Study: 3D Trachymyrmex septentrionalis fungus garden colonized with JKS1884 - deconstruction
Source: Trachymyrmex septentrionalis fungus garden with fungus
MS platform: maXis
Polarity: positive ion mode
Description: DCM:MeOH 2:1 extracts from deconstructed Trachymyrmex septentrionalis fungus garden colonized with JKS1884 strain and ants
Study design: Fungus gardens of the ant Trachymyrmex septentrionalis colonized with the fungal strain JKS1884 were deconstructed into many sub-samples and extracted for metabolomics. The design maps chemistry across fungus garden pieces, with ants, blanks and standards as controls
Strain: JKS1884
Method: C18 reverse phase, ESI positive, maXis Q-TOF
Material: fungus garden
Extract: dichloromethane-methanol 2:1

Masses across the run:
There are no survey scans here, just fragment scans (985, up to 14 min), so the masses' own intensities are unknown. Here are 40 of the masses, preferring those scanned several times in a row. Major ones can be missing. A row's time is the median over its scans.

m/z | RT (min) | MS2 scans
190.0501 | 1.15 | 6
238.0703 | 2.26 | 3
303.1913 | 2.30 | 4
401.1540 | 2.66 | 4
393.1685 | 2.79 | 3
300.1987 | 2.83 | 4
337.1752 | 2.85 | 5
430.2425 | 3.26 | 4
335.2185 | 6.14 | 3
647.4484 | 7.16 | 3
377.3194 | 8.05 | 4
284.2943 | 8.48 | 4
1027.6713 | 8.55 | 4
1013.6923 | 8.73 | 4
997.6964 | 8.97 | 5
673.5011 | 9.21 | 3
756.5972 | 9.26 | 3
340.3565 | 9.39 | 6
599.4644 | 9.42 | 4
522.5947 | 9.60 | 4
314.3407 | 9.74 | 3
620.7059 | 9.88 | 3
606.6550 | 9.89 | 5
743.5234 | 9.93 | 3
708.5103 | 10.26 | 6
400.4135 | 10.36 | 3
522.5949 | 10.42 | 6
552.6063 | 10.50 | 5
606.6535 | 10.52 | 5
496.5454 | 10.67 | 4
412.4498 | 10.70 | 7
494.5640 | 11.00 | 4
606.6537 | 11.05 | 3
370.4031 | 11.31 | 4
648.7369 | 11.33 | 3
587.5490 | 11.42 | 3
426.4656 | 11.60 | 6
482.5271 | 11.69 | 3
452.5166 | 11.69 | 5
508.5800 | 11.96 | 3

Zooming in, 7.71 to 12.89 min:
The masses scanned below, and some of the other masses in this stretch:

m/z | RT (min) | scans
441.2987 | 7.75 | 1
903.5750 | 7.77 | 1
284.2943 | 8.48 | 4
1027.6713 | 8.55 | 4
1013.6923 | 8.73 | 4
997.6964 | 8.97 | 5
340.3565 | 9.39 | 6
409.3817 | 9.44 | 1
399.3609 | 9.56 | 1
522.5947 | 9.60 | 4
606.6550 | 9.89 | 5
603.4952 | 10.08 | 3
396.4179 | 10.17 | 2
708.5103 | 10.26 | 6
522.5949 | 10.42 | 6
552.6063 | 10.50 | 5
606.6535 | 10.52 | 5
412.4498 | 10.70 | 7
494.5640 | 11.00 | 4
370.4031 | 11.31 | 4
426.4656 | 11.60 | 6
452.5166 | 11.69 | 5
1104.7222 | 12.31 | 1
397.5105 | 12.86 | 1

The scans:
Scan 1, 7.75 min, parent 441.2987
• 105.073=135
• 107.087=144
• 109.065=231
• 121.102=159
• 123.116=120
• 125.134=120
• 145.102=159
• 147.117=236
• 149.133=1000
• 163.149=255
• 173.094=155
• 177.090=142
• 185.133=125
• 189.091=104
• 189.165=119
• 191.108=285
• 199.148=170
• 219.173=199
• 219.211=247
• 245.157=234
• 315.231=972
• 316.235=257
Tentatively Jiangxienone, CC(C)C(C)C=CC(C)C1CCC2C(=CC(=O)OC3(C)CCC=CC3=O)C(=O)CCC21C or a related isomer (C28H40O4, [M+H]+). Estimated probability 0.50. Class: Prenol lipids.
Annotated peaks:
  107.087 C8H11+
  109.065 C7H9O+
  121.102 C9H13+
  125.134 C9H17+
  145.102 C11H13+
  147.117 C11H15+
  149.133 C11H17+
  163.149 C12H19+
  185.133 C14H17+
  189.091 C12H13O2+
  189.165 C14H21+
  191.108 C12H15O2+
  219.211 C16H27+
Possible structures for C28H40O4 [M+H]+ (probability):
  0.33 Jiangxienone, CC(C)C(C)C=CC(C)C1CCC2C(=CC(=O)OC3(C)CCC=CC3=O)C(=O)CCC21C
  0.67 none of these

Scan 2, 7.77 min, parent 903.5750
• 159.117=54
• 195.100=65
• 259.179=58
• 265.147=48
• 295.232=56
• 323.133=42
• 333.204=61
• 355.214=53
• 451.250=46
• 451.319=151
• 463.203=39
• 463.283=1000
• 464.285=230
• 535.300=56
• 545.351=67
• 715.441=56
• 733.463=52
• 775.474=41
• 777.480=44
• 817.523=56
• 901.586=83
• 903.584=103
Appears at about the same time as scan 1, and the two masses fit one molecule, C28H40O4, as [M+H]+ there and [2M+Na]+ here. That would make the ion C56H80NaO8+.
Annotated peaks:
  195.100 C9H16NaO3+
  333.204 C18H30NaO4+
  355.214 C19H31O6+
  451.250 C28H35O5+
  451.319 C28H44NaO3+
  463.283 C28H40NaO4+
  545.351 C32H49O7+
  777.480 C50H65O7+
  903.584 precursor

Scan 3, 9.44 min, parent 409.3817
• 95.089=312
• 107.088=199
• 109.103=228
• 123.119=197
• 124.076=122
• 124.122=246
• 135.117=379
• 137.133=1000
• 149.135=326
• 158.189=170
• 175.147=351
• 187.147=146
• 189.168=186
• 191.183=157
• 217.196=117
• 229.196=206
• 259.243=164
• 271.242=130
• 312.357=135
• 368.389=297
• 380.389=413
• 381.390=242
Composition C30H49+; not identified further.

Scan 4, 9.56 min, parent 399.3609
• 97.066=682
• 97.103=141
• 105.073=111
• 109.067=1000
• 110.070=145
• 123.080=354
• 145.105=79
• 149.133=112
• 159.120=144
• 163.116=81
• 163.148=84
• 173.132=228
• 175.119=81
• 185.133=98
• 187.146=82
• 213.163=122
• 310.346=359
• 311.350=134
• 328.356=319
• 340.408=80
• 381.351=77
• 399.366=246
Composition C28H47O+; not identified further. Some main peaks are unassigned, so the spectrum may be mixed.

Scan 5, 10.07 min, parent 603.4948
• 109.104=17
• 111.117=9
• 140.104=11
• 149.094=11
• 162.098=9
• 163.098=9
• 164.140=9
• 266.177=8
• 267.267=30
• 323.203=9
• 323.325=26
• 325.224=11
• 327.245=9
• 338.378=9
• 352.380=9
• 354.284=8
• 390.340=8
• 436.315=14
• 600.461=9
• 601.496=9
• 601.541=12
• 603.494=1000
Fragments with one fitting formula: 164.140 C6H18N3O2+, 111.117 C8H15+. Formula: undetermined. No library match.

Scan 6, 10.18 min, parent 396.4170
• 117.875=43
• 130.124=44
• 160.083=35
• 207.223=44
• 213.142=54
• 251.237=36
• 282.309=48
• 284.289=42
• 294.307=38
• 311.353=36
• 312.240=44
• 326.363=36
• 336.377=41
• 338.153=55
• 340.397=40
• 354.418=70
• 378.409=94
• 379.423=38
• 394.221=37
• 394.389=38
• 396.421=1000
Best ion formula, uncertain: C26H54NO+. This scan alone may not settle the call.

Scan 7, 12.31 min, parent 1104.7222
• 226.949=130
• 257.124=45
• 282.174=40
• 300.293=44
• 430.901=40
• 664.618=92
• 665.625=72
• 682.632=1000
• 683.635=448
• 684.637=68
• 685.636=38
Best ion formula, uncertain: C54H107NO19P+. This scan alone may not settle the call. Estimated probability 0.73.
Annotated peaks:
  257.124 C9H21O8+
  300.293 C18H38NO2+
  682.632 C42H85NO3P+
Possible structures for C54H106NO19P [M+H]+ (probability):
  0.24 MIPC-D (C24), CCCCCCCCCCCCCCCCCCCCCC(O)C(O)C(=O)NC(COP(=O)(O)OC1C(O)C(O)C(O)C(O)C1OC1OC(CO)C(O)C(O)C1O)C(O)C(O)CCCCCCCCCCCCCC
  0.76 none of these

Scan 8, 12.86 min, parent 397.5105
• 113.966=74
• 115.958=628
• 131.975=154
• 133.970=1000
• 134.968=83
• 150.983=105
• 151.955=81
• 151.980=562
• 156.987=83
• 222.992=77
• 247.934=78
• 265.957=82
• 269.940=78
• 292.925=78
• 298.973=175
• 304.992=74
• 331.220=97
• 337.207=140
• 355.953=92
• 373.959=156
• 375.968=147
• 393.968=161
Likely inorganic or metal-containing ion. Estimated probability 0.65.

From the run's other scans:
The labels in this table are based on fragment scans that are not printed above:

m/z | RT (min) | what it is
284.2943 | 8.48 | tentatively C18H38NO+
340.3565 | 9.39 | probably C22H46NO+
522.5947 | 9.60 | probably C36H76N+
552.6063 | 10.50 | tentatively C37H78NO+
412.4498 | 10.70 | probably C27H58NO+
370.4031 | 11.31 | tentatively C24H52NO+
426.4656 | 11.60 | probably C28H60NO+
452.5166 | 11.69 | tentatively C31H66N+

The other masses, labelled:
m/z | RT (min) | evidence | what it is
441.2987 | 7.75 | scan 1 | tentatively Jiangxienone or an isomer, C28H40O4 [M+H]+
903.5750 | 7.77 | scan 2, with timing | probably [2M+Na]+ of the molecule that gives 441.2987 (tentatively Jiangxienone or an isomer)
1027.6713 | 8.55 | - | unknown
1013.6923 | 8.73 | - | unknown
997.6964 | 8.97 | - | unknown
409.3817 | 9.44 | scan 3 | probably C30H49+
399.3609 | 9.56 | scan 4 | probably C28H47O+ (the spectrum may be mixed)
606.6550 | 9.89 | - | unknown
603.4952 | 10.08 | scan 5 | unknown
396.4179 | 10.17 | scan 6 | tentatively C26H54NO+
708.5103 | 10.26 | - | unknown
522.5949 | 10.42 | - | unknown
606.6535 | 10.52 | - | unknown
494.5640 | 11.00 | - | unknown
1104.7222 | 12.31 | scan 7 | tentatively C54H107NO19P+
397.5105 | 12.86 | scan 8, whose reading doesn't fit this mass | unknown

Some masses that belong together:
- At 7.75 min, 2 masses probably come from one molecule, tentatively Jiangxienone or an isomer (C28H40O4): 441.2987 [M+H]+ and 903.5750 [2M+Na]+.